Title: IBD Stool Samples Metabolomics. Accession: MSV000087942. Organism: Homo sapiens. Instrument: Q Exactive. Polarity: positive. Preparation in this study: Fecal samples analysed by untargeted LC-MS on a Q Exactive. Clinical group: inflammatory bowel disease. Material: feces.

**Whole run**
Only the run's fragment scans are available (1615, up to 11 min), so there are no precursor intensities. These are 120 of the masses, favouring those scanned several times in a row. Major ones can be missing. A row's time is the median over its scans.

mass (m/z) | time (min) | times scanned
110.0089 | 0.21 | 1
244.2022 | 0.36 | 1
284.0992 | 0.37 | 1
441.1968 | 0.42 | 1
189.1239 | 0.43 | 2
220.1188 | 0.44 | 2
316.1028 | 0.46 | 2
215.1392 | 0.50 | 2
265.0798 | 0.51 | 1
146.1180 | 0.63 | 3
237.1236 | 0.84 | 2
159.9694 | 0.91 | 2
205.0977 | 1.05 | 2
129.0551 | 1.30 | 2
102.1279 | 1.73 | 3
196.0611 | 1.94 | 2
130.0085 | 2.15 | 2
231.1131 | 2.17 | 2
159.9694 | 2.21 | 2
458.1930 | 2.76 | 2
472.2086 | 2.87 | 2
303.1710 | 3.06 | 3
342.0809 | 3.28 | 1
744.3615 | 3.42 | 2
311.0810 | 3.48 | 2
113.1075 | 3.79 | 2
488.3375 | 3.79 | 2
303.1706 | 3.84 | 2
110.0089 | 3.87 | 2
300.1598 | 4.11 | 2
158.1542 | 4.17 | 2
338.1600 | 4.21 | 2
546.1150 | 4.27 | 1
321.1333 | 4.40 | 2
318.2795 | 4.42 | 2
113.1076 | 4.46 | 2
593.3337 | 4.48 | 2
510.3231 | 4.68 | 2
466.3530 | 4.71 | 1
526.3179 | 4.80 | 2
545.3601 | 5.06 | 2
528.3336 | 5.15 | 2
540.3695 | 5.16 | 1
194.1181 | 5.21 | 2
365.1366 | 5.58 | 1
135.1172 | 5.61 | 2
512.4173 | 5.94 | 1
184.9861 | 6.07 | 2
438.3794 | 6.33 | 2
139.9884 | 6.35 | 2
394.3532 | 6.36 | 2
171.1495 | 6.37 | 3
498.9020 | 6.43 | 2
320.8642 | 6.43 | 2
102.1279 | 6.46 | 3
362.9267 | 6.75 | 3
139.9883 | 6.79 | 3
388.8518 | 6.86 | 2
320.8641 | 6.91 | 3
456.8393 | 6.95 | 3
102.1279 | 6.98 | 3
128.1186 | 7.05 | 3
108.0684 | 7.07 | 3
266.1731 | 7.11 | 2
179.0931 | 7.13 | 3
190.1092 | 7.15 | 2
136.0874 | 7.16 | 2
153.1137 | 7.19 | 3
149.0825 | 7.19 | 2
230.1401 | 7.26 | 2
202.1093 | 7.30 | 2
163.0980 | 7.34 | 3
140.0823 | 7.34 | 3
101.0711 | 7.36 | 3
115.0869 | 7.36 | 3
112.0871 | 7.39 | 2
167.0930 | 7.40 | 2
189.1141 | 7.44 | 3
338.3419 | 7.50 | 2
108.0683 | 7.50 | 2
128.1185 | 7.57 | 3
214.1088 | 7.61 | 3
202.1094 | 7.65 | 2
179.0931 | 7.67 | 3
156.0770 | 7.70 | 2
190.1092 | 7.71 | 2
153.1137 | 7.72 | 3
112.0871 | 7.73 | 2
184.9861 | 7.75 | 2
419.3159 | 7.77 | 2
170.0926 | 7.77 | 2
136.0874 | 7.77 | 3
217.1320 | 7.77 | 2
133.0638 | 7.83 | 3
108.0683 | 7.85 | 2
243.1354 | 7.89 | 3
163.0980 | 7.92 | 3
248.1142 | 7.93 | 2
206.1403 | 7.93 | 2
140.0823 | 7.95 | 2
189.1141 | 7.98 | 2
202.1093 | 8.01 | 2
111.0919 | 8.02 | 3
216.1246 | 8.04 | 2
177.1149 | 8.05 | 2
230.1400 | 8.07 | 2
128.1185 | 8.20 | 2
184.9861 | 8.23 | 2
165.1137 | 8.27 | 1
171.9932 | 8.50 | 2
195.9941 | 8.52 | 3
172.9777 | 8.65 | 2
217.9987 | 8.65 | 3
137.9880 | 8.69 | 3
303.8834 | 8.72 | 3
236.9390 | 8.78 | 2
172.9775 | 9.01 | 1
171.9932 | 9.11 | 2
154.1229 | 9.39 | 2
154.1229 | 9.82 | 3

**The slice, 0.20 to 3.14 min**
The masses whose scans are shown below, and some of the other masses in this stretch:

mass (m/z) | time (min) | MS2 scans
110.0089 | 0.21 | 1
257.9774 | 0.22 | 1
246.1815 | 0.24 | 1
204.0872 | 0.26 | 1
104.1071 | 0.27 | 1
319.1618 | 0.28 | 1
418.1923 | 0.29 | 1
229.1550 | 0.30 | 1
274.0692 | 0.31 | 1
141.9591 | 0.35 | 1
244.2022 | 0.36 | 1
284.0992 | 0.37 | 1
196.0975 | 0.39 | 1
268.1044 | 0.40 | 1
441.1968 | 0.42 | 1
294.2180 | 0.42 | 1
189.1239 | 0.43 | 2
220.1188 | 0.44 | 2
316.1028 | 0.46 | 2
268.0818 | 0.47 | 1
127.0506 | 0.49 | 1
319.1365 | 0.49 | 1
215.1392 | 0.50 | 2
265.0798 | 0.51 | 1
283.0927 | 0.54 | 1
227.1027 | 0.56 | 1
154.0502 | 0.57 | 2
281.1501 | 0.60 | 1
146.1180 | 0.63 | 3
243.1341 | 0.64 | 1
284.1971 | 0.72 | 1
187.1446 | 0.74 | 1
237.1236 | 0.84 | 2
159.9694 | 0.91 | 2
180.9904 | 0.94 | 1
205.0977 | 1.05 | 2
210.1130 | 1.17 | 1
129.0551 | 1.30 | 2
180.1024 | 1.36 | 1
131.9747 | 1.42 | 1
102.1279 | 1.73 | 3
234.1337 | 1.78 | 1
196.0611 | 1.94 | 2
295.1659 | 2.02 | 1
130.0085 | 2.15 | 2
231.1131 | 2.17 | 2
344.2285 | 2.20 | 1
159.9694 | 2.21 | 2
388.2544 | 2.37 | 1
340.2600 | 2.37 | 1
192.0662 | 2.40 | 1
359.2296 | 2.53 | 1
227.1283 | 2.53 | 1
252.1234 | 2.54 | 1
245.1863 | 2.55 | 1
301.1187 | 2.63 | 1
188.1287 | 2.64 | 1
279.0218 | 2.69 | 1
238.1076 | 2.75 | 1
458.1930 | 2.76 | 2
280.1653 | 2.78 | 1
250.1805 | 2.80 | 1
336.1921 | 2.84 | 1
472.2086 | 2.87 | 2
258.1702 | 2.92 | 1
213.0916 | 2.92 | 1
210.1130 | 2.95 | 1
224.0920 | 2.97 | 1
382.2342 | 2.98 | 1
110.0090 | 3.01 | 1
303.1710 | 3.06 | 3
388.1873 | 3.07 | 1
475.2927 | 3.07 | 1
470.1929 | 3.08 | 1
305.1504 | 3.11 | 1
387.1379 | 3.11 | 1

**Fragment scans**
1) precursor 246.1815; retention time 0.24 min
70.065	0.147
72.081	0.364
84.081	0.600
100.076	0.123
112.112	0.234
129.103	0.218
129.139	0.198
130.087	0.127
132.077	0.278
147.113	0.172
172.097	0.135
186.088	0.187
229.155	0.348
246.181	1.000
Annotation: C11H24N3O3+; most likely C11H23N3O3 as [M+H]+. No structure assigned. (p = 0.96).
Possible structures for C11H23N3O3 [M+H]+ (probability):
- 45% N8-succinylspermidine, NCCCNCCCCNC(=O)CCC(=O)O
- 55% not listed
Assigned peaks:
- 70.065 C4H8N+ (C7H16N2O3 lost)
- 72.081 C4H10N+ (C7H14N2O3 lost)
- 84.081 C5H10N+ (C6H14N2O3 lost)
- 100.076 C5H10NO+ (C6H14N2O2 lost)
- 112.112 C7H14N+ (C4H10N2O3 lost)
- 129.103 C6H13N2O+ (C5H11NO2 lost)
- 129.139 C7H17N2+ (C4H7NO3 lost)
- 130.087 C6H12NO2+ (C5H12N2O lost)
- 132.077 C4H10N3O2+ (C7H14O lost)
- 147.113 C6H15N2O2+ (C5H9NO lost)
- 172.097 C8H14NO3+ (C3H10N2 lost)
- 229.155 C11H21N2O3+ (NH3 lost)
- 246.181 C11H24N3O3+ (precursor)

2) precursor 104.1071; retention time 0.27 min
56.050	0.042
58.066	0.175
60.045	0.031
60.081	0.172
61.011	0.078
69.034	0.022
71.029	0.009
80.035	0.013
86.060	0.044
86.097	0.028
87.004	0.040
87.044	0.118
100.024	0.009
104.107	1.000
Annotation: Choline, C[N+](C)(C)CCO; C5H14NO, [M]+. No standard was run. (p = 0.91). Likely class: Organonitrogen compounds.
Possible structures for C5H14NO [M]+ (probability):
- 91% Choline, C[N+](C)(C)CCO
- 9% not listed
Assigned peaks:
- 56.050 C3H6N+
- 58.066 C3H8N+ dimethyliminium
- 60.045 C2H6NO+ (C3H8 lost)
- 60.081 C3H10N+ protonated trimethylamine
- 86.097 C5H12N+ (H2O lost)
- 104.107 C5H14NO+ (precursor)

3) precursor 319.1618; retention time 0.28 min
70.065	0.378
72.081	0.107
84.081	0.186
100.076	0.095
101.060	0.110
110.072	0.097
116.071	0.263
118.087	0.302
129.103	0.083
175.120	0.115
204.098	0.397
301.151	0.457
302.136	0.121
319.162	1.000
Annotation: C12H23N4O6+; most likely C12H22N4O6 as [M+H]+. No structure assigned. (p = 0.92). Likely class: Carboxylic acids and derivatives.
Assigned peaks:
- 70.065 C4H8N+
- 72.081 C4H10N+
- 84.081 C5H10N+
- 100.076 C5H10NO+
- 101.060 C5H9O2+
- 110.072 C5H8N3+
- 116.071 C5H10NO2+
- 118.087 C5H12NO2+
- 129.103 C6H13N2O+ (C6H10N2O5 lost)
- 175.120 C6H15N4O2+ (C6H8O4 lost)
- 204.098 C7H14N3O4+ (C5H9NO2 lost)
- 301.151 C12H21N4O5+ (H2O lost)
- 302.136 C12H20N3O6+ (NH3 lost)
- 319.162 C12H23N4O6+ (precursor)

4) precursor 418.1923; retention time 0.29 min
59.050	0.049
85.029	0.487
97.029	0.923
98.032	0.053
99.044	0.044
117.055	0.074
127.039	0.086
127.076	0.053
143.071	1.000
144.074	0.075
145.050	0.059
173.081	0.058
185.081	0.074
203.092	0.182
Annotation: Level 3: related to the [M+NH4]+ ion of Palatinose, OCC1OC(OCC2OC(O)(CO)C(O)C2O)C(O)C(O)C1O, with +C3H6O (+58.0419 Da). (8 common, 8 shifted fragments) Likely C15H28O12, observed as [M+NH4]+. Treat the relationship as a lead only.
Assigned peaks:
- 85.029 C4H5O2+
- 97.029 C5H5O2+
- 99.044 C5H7O2+
- 127.039 C6H7O3+
- 127.076 C7H11O2+
- 143.071 C7H11O3+
- 145.050 C6H9O4+
- 173.081 C8H13O4+
- 185.081 C9H13O4+
- 203.092 C9H15O5+

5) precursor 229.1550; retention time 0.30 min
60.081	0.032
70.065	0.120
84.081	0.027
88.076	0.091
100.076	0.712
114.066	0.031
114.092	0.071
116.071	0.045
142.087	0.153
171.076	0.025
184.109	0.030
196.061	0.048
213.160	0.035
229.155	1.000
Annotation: Appears at about the same time as scan 1, and together they fit one molecule, C11H23N3O3, as [M+H]+ there and [M+H-NH3]+ here. So this ion is probably C11H21N2O3+.
Possible structures (probability):
- 23% Tmap, CC(C(=O)N1CCCC1C(=O)[O-])[N+](C)(C)C as [M]+
- 3% C[N+](C)(C)CCC(=O)N1CCCC1C(=O)O as [M]+ (in silico)
- 74% not listed
Assigned peaks:
- 60.081 C3H10N+ (C8H11NO3 lost)
- 70.065 C4H8N+ (C7H13NO3 lost)
- 88.076 C4H10NO+ (C7H11NO2 lost)
- 100.076 C5H10NO+ (C6H11NO2 lost)
- 114.092 C6H12NO+ (C5H9NO2 lost)
- 116.071 C5H10NO2+ (C6H11NO lost)
- 142.087 C7H12NO2+ (C4H9NO lost)
- 229.155 C11H21N2O3+ (precursor)

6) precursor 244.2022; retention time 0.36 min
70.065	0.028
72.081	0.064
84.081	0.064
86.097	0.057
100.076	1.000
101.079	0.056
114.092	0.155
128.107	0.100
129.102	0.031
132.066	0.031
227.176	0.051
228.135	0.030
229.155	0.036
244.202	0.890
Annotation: C12H26N3O2+; most likely C12H25N3O2 as [M+H]+. No structure assigned. (p = 0.97). Likely class: Carboxylic acids and derivatives.
Possible structures for C12H25N3O2 [M+H]+ (probability):
- 17% CCC(=O)NCCCCNCCCNC(C)=O (in silico)
- 4% CCC(=O)NCCCNCCCCNC(C)=O (in silico)
- 79% not listed
Assigned peaks:
- 72.081 C4H10N+ (C8H16N2O2 lost)
- 84.081 C5H10N+ (C7H16N2O2 lost)
- 86.097 C5H12N+ (C7H14N2O2 lost)
- 100.076 C5H10NO+ (C7H16N2O lost)
- 114.092 C6H12NO+ (C6H14N2O lost)
- 128.107 C7H14NO+ (C5H12N2O lost)
- 227.176 C12H23N2O2+ (NH3 lost)
- 244.202 C12H26N3O2+ (precursor)

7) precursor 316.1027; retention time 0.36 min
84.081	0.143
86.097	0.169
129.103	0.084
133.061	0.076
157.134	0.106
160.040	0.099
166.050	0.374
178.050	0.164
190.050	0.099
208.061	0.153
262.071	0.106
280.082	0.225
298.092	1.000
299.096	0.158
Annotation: C13H18NO8+; most likely C13H17NO8 as [M+H]+. No structure assigned. (p = 0.98).
Assigned peaks:
- 84.081 C5H10N+
- 86.097 C5H12N+
- 160.040 C9H6NO2+
- 166.050 C8H8NO3+ (C5H10O5 lost)
- 178.050 C9H8NO3+ (C4H10O5 lost)
- 190.050 C10H8NO3+
- 208.061 C10H10NO4+ (C3H8O4 lost)
- 262.071 C13H12NO5+ (3 H2O lost)
- 280.082 C13H14NO6+ (2 H2O lost)
- 298.092 C13H16NO7+ (H2O lost)

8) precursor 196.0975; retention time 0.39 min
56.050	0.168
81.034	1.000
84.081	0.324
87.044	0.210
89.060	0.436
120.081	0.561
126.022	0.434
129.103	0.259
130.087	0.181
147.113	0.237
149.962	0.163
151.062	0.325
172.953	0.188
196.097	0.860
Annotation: The ion is C10H14NO3+. (p = 0.99).
Assigned peaks:
- 56.050 C3H6N+ (C7H8O3 lost)
- 81.034 C5H5O+ (C5H9NO2 lost)
- 84.081 C5H10N+ (C5H4O3 lost)
- 87.044 C4H7O2+ (C6H7NO lost)
- 89.060 C4H9O2+ (C6H5NO lost)
- 120.081 C8H10N+ (C2H4O3 lost)
- 130.087 C6H12NO2+ (C4H2O lost)
- 196.097 C10H14NO3+ (precursor)

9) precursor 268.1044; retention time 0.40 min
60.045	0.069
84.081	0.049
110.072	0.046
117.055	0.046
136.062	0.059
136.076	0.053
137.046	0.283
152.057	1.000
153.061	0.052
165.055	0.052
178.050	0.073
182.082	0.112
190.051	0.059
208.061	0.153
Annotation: C10H14N5O4+; most likely C10H13N5O4 as [M+H]+. No structure assigned. (p = 0.96). Likely class: Purine nucleosides.
Possible structures for C10H13N5O4 [M+H]+ (probability):
- 20% 2'-Deoxyguanosine, N=c1nc(O)c2ncn(C3CC(O)C(CO)O3)c2[nH]1
- 6% Nc1nc2nn(C3CC(O)C(CO)O3)cc2c(=O)[nH]1
- 5% O=c1[nH]c(NC2CC(O)C(CO)O2)nc2nc[nH]c12
- 69% not listed
Assigned peaks:
- 60.045 C2H6NO+
- 84.081 C5H10N+ (C5H4N4O4 lost)
- 110.072 C5H8N3+ (C5H6N2O4 lost)
- 117.055 C5H9O3+ (C5H5N5O lost)
- 136.062 C5H6N5+ (C5H8O4 lost)
- 136.076 C8H10NO+ (C2H4N4O3 lost)
- 137.046 C5H5N4O+ (C5H9NO3 lost)
- 152.057 C5H6N5O+ (C5H8O3 lost)

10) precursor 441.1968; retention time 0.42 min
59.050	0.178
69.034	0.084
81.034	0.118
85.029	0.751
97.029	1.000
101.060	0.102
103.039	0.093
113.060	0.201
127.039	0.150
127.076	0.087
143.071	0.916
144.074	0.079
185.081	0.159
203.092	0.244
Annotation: The ion is C18H33O12+. (p = 0.92).
Assigned peaks:
- 59.050 C3H7O+
- 69.034 C4H5O+
- 81.034 C5H5O+
- 85.029 C4H5O2+
- 97.029 C5H5O2+
- 101.060 C5H9O2+
- 103.039 C4H7O3+
- 113.060 C6H9O2+
- 127.039 C6H7O3+
- 127.076 C7H11O2+
- 143.071 C7H11O3+
- 185.081 C9H13O4+
- 203.092 C9H15O5+

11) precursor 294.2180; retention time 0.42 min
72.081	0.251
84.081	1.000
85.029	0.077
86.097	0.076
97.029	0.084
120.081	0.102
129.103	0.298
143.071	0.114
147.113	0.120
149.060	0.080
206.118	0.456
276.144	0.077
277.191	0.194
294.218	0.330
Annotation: The ion is C16H28N3O2+. (p = 0.99).
Assigned peaks:
- 72.081 C4H10N+
- 84.081 C5H10N+
- 85.029 C4H5O2+
- 86.097 C5H12N+
- 97.029 C5H5O2+ (C11H23N3 lost)
- 120.081 C8H10N+ (C8H18N2O2 lost)
- 129.103 C6H13N2O+ (C10H15NO lost)
- 147.113 C6H15N2O2+ (C10H13N lost)
- 149.060 C9H9O2+ (C7H19N3 lost)
- 206.118 C12H16NO2+ (C4H12N2 lost)
- 277.191 C16H25N2O2+ (NH3 lost)
- 294.218 C16H28N3O2+ (precursor)

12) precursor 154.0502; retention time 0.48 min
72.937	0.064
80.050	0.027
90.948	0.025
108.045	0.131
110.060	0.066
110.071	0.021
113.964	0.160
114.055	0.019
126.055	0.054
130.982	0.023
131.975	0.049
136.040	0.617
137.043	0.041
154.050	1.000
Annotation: C7H8NO3+; most likely C7H7NO3 as [M+H]+. No structure assigned. (p = 0.95).
Possible structures for C7H7NO3 [M+H]+ (probability):
- 31% 5-Aminosalicylic acid, Nc1ccc(O)c(C(=O)O)c1
- 6% Iso-maleimycin, O=C1NC(=O)C2=C1CC(O)C2
- 6% 2-Amino-5-hydroxybenzoic acid, Nc1ccc(O)cc1C(=O)O
- 6% 3-Hydroxyanthranilic acid, Nc1c(O)cccc1C(=O)O
- 51% not listed
Assigned peaks:
- 80.050 C5H6N+ (C2H2O3 lost)
- 108.045 C6H6NO+ (CH2O2 lost)
- 110.060 C6H8NO+ (CO2 lost)
- 126.055 C6H8NO2+ (CO lost)
- 136.040 C7H6NO2+ (H2O lost)
- 154.050 C7H8NO3+ (precursor)

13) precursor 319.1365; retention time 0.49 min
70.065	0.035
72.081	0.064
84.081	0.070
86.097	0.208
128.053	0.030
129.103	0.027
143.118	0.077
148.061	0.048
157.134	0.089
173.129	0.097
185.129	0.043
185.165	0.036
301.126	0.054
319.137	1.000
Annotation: Ion C10H19N6O6+; neutral C10H18N6O6, RDBE 5; structure open.
Assigned peaks:
- 70.065 C4H8N+
- 72.081 C4H10N+
- 84.081 C5H10N+
- 86.097 C5H12N+
- 129.103 C6H13N2O+ (C4H6N4O5 lost)
- 143.118 C7H15N2O+ (C3H4N4O5 lost)
- 148.061 C5H10NO4+ (C5H9N5O2 lost)
- 157.134 C8H17N2O+ (C2H2N4O5 lost)
- 173.129 C8H17N2O2+ (C2H2N4O4 lost)
- 301.126 C10H17N6O5+ (H2O lost)
- 319.137 C10H19N6O6+ (precursor)

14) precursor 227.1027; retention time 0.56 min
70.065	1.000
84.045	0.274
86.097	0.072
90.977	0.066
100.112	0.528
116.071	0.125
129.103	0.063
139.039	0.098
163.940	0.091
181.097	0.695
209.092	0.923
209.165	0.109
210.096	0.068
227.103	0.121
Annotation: C10H15N2O4+; most likely C10H14N2O4 as [M+H]+. No structure assigned. (p = 0.91). Likely class: Carboxylic acids and derivatives.
Possible structures for C10H14N2O4 [M+H]+ (probability):
- 10% Cyclo(Pro-Glu), O=C(O)CCC1NC(=O)C2CCCN2C1=O
- 90% not listed
Assigned peaks:
- 70.065 C4H8N+ (C6H7NO4 lost)
- 84.045 C4H6NO+ (C6H9NO3 lost)
- 86.097 C5H12N+ (C5H3NO4 lost)
- 116.071 C5H10NO2+ (C5H5NO2 lost)
- 129.103 C6H13N2O+ (C4H2O3 lost)
- 139.039 C7H7O3+ (C3H8N2O lost)
- 181.097 C9H13N2O2+ (CH2O2 lost)
- 209.092 C10H13N2O3+ (H2O lost)
- 227.103 C10H15N2O4+ (precursor)

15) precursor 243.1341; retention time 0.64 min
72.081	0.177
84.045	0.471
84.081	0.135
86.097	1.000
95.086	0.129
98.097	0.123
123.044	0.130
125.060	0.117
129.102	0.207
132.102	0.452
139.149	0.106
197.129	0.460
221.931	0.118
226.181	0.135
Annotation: The ion is C11H19N2O4+. (p = 1.00). Likely class: Carboxylic acids and derivatives.
Assigned peaks:
- 72.081 C4H10N+ (C7H9NO4 lost)
- 84.045 C4H6NO+ (C7H13NO3 lost)
- 84.081 C5H10N+ (C6H9NO4 lost)
- 86.097 C5H12N+ (C6H7NO4 lost)
- 95.086 C7H11+ (C4H8N2O4 lost)
- 98.097 C6H12N+ (C5H7NO4 lost)
- 123.044 C7H7O2+ (C4H12N2O2 lost)
- 125.060 C7H9O2+ (C4H10N2O2 lost)
- 129.102 C6H13N2O+ (C5H6O3 lost)
- 132.102 C6H14NO2+ (C5H5NO2 lost)
- 139.149 C10H19+ (CN2O4 lost)
- 197.129 C10H17N2O2+ (CH2O2 lost)

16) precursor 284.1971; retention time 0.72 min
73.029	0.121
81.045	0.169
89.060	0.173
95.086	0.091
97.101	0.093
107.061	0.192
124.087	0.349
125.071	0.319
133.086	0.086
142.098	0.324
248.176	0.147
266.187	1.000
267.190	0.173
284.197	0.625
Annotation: C14H26N3O3+; most likely C14H25N3O3 as [M+H]+. No structure assigned. (p = 0.95).
Possible structures for C14H25N3O3 [M+H]+ (probability):
- 7% CCCCCC(O)CC(=O)NC(CO)Cc1cnc[nH]1 (in silico)
- 3% CCC(O)CCCCC(=O)NC(CO)Cc1cnc[nH]1 (in silico)
- 3% O=C(CCCCCCCO)NC(CO)Cc1cnc[nH]1 (in silico)
- 87% not listed
Assigned peaks:
- 73.029 C3H5O2+
- 81.045 C4H5N2+
- 95.086 C7H11+ (C7H15N3O3 lost)
- 97.101 C7H13+ (C7H13N3O3 lost)
- 107.061 C6H7N2+ (C8H19NO3 lost)
- 124.087 C6H10N3+ (C8H16O3 lost)
- 125.071 C6H9N2O+ (C8H17NO2 lost)
- 142.098 C6H12N3O+ (C8H14O2 lost)
- 248.176 C14H22N3O+ (2 H2O lost)
- 266.187 C14H24N3O2+ (H2O lost)
- 284.197 C14H26N3O3+ (precursor)

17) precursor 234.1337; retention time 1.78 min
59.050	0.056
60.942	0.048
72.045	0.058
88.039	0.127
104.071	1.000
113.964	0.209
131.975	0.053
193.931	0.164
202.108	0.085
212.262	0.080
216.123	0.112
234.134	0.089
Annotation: C10H20NO5+; most likely C10H19NO5 as [M+H]+. No structure assigned. (p = 0.96). Likely class: Carboxylic acids and derivatives.
Possible structures for C10H19NO5 [M+H]+ (probability):
- 44% Methyl pantothenate, COC(=O)CCNC(=O)C(O)C(C)(C)CO
- 56% not listed
Assigned peaks:
- 59.050 C3H7O+ (C7H13NO4 lost)
- 72.045 C3H6NO+ (C7H14O4 lost)
- 88.039 C3H6NO2+ (C7H14O3 lost)
- 104.071 C4H10NO2+ (C6H10O3 lost)
- 202.108 C9H16NO4+ (CH4O lost)
- 216.123 C10H18NO4+ (H2O lost)
- 234.134 C10H20NO5+ (precursor)

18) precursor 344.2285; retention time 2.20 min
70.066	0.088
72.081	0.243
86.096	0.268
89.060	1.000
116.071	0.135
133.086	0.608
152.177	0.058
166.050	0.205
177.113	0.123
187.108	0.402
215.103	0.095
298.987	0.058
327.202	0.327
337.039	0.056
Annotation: The ion is C14H34NO8+. (p = 1.00). Likely class: Organooxygen compounds.
Assigned peaks:
- 89.060 C4H9O2+
- 133.086 C6H13O3+
- 177.113 C8H17O4+
- 327.202 C14H31O8+ (NH3 lost)

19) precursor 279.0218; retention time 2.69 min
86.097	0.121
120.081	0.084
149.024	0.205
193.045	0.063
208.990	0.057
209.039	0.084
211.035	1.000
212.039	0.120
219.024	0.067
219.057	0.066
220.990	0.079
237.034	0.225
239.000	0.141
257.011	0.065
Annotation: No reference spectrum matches. Formula: undetermined.

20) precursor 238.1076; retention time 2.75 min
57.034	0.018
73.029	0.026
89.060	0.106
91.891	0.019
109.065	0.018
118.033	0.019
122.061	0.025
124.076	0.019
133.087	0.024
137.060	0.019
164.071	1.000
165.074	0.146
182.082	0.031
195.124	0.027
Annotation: C12H16NO4+; most likely C12H15NO4 as [M+H]+. No structure assigned. (p = 0.92).
Possible structures for C12H15NO4 [M+H]+ (probability):
- 11% CCC(=O)Nc1cc(CCC(=O)O)ccc1O (in silico)
- 89% not listed
Assigned peaks:
- 89.060 C4H9O2+ (C8H7NO2 lost)
- 164.071 C9H10NO2+ (C3H6O2 lost)

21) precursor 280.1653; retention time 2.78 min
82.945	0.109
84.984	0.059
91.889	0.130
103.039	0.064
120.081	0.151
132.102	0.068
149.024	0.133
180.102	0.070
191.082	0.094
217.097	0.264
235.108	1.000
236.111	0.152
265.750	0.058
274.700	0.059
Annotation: The ion is C14H22N3O3+. (p = 0.96).
Assigned peaks:
- 103.039 C4H7O3+ (C10H15N3 lost)
- 120.081 C8H10N+ (C6H12N2O3 lost)
- 132.102 C6H14NO2+ (C8H8N2O lost)
- 149.024 C8H5O3+ (C6H17N3 lost)
- 180.102 C10H14NO2+ (C4H8N2O lost)
- 191.082 C10H11N2O2+ (C4H11NO lost)
- 217.097 C12H13N2O2+
- 235.108 C12H15N2O3+ (C2H7N lost)

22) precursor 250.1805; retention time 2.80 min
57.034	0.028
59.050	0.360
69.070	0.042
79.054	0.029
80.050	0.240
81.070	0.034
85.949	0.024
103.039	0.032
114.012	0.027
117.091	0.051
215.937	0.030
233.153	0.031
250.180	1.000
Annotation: The ion is C15H24NO2+. (p = 0.99).
Possible structures for C15H24NO2 [M]+ (probability):
- 42% 10-pyridin-1-ium-1-yldecanoic acid, O=C(O)CCCCCCCCC[n+]1ccccc1
- 58% not listed
Assigned peaks:
- 57.034 C3H5O+ (C12H19NO lost)
- 59.050 C3H7O+ (C12H17NO lost)
- 69.070 C5H9+ (C10H15NO2 lost)
- 79.054 C6H7+ (C9H17NO2 lost)
- 80.050 C5H6N+ (C10H18O2 lost)
- 81.070 C6H9+ (C9H15NO2 lost)
- 117.091 C6H13O2+ (C9H11N lost)
- 233.153 C15H21O2+ (NH3 lost)
- 250.180 C15H24NO2+ (precursor)

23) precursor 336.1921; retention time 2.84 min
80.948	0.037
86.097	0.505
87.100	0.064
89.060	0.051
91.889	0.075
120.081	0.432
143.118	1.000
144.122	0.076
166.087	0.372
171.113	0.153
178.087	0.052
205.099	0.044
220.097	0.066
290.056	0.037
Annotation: C17H26N3O4+; most likely C17H25N3O4 as [M+H]+. No structure assigned. (p = 0.97).
Possible structures for C17H25N3O4 [M+H]+ (probability):
- 20% Gly-Leu-Phe, CC(C)CC(NC(=O)CN)C(=O)NC(Cc1ccccc1)C(=O)O
- 5% Leu-Gly-Phe, CC(C)CC(N)C(=O)NCC(=O)NC(Cc1ccccc1)C(=O)O
- 4% Val-Ala-Phe, CC(NC(=O)C(N)C(C)C)C(=O)NC(Cc1ccccc1)C(=O)O
- 71% not listed
Assigned peaks:
- 86.097 C5H12N+
- 120.081 C8H10N+
- 143.118 C7H15N2O+ (C10H11NO3 lost)
- 166.087 C9H12NO2+ (C8H14N2O2 lost)
- 171.113 C8H15N2O2+ (C9H11NO2 lost)
- 178.087 C10H12NO2+ (C7H14N2O2 lost)
- 220.097 C12H14NO3+ (C5H12N2O lost)

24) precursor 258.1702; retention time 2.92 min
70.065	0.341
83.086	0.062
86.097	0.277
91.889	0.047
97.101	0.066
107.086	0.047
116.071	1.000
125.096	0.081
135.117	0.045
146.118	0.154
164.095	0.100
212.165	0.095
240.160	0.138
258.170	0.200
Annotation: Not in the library, but it fragments like 3-hydroxyundecanoyl proline (CCCCCCCCC(O)CC(=O)N1CCCC1C(=O)O) offset by -42.0470 = -C3H6. 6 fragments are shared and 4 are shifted. That gives C13H23NO4 ([M+H]+). The link is tentative.
Assigned peaks:
- 70.065 C4H8N+ (C9H16O4 lost)
- 83.086 C6H11+ (C7H13NO4 lost)
- 97.101 C7H13+ (C6H11NO4 lost)
- 107.086 C8H11+ (C5H13NO4 lost)
- 116.071 C5H10NO2+ (C8H14O2 lost)
- 125.096 C8H13O+ (C5H11NO3 lost)
- 212.165 C12H22NO2+ (CH2O2 lost)
- 240.160 C13H22NO3+ (H2O lost)
- 258.170 C13H24NO4+ (precursor)

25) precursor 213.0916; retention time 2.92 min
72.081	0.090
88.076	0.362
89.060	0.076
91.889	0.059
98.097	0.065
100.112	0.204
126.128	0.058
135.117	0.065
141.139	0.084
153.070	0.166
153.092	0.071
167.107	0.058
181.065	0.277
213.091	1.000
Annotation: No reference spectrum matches. Formula: undetermined. Neutral losses: CH4O to 181.065, C2H4O2 to 153.070. Small ions: 153.070 C12H9+, 135.117 C10H15+, 98.097 C6H12N+, 89.060 C4H9O2+, 88.076 C4H10NO+, 72.081 C4H10N+. Often a marker: 89.060 (polyethylene glycol unit); isomers are possible.

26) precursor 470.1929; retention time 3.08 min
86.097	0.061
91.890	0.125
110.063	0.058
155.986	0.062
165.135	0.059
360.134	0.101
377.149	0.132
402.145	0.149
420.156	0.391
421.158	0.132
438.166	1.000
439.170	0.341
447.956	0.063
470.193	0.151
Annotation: C24H28N3O7+; most likely C24H27N3O7 as [M+H]+. No structure assigned. (p = 0.95).
Assigned peaks:
- 86.097 C5H12N+
- 360.134 C21H18N3O3+
- 377.149 C19H23NO7+•
- 402.145 C23H20N3O4+
- 420.156 C23H22N3O5+
- 438.166 C23H24N3O6+ (CH4O lost)
- 470.193 C24H28N3O7+ (precursor)

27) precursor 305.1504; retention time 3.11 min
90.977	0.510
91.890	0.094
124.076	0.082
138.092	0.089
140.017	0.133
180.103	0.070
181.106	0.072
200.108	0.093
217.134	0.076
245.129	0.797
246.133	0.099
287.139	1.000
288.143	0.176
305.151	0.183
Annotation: C16H21N2O4+; most likely C16H20N2O4 as [M+H]+. No structure assigned. (p = 0.93). Likely class: Pyrrolines.
Possible structures for C16H20N2O4 [M+H]+ (probability):
- 14% CCC1=C(C=C2NC(=O)C(CCC(=O)O)=C2C)NC(=O)C1C
- 14% CCC1C(=O)NC(C=C2NC(=O)C(CCC(=O)O)=C2C)=C1C
- 72% not listed
Assigned peaks:
- 124.076 C7H10NO+ (C9H11NO3 lost)
- 138.092 C8H12NO+ (C8H9NO3 lost)
- 200.108 C13H14NO+ (C3H7NO3 lost)
- 217.134 C13H17N2O+ (C3H4O3 lost)
- 245.129 C14H17N2O2+ (C2H4O2 lost)
- 287.139 C16H19N2O3+ (H2O lost)
- 305.151 C16H21N2O4+ (precursor)

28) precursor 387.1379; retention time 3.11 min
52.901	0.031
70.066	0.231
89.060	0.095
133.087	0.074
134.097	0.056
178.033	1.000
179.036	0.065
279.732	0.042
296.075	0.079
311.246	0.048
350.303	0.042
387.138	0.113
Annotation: [M+H]+ of C20H22N2O4S; best candidate, uncertain: CNCCN1C(=O)C(OC(C)=O)C(c2ccc(O)cc2)Sc2ccccc21. (p = 0.69). Likely class: Benzothiazepines. This scan alone may not settle the call.
Possible structures for C20H22N2O4S [M+H]+ (probability):
- 69% CNCCN1C(=O)C(OC(C)=O)C(c2ccc(O)cc2)Sc2ccccc21
- 31% not listed
Assigned peaks:
- 70.066 C4H8N+
- 134.097 C9H12N+
- 178.033 C9H8NOS+
- 296.075 C17H14NO2S+ (C3H9NO2 lost)
- 387.138 C20H23N2O4S+ (precursor)

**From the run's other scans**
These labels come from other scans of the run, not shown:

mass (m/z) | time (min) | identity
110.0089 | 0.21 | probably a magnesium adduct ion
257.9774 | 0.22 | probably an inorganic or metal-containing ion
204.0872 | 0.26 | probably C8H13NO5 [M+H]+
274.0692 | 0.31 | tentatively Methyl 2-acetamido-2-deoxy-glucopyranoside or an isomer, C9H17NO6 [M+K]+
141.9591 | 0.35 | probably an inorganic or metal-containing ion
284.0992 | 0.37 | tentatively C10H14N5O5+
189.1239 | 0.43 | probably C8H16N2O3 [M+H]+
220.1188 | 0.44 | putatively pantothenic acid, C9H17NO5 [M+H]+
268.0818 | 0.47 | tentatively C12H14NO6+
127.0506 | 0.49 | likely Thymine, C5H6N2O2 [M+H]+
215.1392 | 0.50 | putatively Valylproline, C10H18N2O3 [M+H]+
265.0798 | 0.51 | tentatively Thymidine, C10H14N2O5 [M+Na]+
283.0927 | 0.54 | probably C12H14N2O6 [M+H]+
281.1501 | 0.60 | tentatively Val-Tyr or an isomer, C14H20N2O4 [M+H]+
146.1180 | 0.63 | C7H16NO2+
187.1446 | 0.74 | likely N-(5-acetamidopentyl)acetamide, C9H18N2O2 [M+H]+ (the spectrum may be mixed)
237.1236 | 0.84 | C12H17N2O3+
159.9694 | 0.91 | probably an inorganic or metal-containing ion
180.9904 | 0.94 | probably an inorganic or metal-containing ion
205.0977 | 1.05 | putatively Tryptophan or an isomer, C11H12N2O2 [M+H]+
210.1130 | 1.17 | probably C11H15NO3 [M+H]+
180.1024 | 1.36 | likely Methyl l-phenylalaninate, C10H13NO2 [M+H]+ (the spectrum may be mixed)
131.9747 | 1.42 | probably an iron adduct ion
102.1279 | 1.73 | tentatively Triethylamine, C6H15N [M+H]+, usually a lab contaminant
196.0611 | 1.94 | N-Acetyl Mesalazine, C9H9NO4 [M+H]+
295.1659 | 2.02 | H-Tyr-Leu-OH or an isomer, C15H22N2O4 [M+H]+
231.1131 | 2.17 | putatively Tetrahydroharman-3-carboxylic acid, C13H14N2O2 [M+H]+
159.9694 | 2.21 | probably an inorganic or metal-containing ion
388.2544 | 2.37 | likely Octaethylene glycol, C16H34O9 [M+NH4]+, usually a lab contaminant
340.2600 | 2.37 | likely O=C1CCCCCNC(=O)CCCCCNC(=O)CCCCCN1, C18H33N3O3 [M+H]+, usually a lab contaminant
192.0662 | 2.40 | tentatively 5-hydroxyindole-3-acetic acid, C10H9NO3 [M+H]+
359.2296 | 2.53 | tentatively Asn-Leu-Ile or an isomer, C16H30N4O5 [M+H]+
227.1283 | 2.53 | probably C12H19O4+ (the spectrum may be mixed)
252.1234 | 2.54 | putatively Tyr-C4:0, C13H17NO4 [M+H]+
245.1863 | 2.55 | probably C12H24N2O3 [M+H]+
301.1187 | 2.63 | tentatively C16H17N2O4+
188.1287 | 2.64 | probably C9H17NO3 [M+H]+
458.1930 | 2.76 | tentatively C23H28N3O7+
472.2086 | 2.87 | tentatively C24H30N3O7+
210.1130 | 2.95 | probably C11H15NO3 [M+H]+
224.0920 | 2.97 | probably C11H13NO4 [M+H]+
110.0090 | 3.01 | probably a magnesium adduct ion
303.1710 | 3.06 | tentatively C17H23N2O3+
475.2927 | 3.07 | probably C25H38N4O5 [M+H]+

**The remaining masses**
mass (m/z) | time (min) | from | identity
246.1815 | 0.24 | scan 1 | probably C11H23N3O3 [M+H]+
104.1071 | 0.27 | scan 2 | Choline, C5H14NO [M]+
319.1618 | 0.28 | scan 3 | probably C12H22N4O6 [M+H]+
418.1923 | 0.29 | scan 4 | probably C15H28O12 [M+NH4]+
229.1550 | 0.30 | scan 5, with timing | probably [M+H-NH3]+ of the molecule that gives 246.1815 (C11H23N3O3)
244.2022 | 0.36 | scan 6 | probably C12H25N3O2 [M+H]+
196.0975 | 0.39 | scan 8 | C10H14NO3+
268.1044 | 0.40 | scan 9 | probably C10H13N5O4 [M+H]+
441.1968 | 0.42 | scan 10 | C18H33O12+
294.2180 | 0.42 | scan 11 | C16H28N3O2+
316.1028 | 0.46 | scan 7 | probably C13H17NO8 [M+H]+
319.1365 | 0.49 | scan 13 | C10H19N6O6+
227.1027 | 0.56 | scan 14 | probably C10H14N2O4 [M+H]+
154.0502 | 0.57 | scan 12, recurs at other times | probably C7H7NO3 [M+H]+ (perhaps background, or a peak's tail)
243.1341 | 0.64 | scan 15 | C11H19N2O4+
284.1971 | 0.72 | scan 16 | probably C14H25N3O3 [M+H]+
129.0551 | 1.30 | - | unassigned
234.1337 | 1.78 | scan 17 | probably C10H19NO5 [M+H]+
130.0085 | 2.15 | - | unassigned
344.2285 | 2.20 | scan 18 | C14H34NO8+
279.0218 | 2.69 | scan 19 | unassigned
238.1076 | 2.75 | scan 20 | probably C12H15NO4 [M+H]+
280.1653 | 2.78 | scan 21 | C14H22N3O3+
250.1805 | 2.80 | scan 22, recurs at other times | C15H24NO2+ (perhaps background, or a peak's tail)
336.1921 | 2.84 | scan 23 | probably C17H25N3O4 [M+H]+
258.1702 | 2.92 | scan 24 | probably C13H23NO4 [M+H]+
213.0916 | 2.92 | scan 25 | unassigned
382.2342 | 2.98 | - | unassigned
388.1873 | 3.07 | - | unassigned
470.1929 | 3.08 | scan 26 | probably C24H27N3O7 [M+H]+
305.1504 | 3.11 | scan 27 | probably C16H20N2O4 [M+H]+
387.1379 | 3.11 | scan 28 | tentatively CNCCN1C(=O)C(OC(C)=O)C(c2ccc(O)cc2)Sc2ccccc21, C20H22N2O4S [M+H]+

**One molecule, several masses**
- At 0.24 min, 2 masses probably come from one molecule, C11H23N3O3: 246.1815 [M+H]+ and 229.1550 [M+H-NH3]+.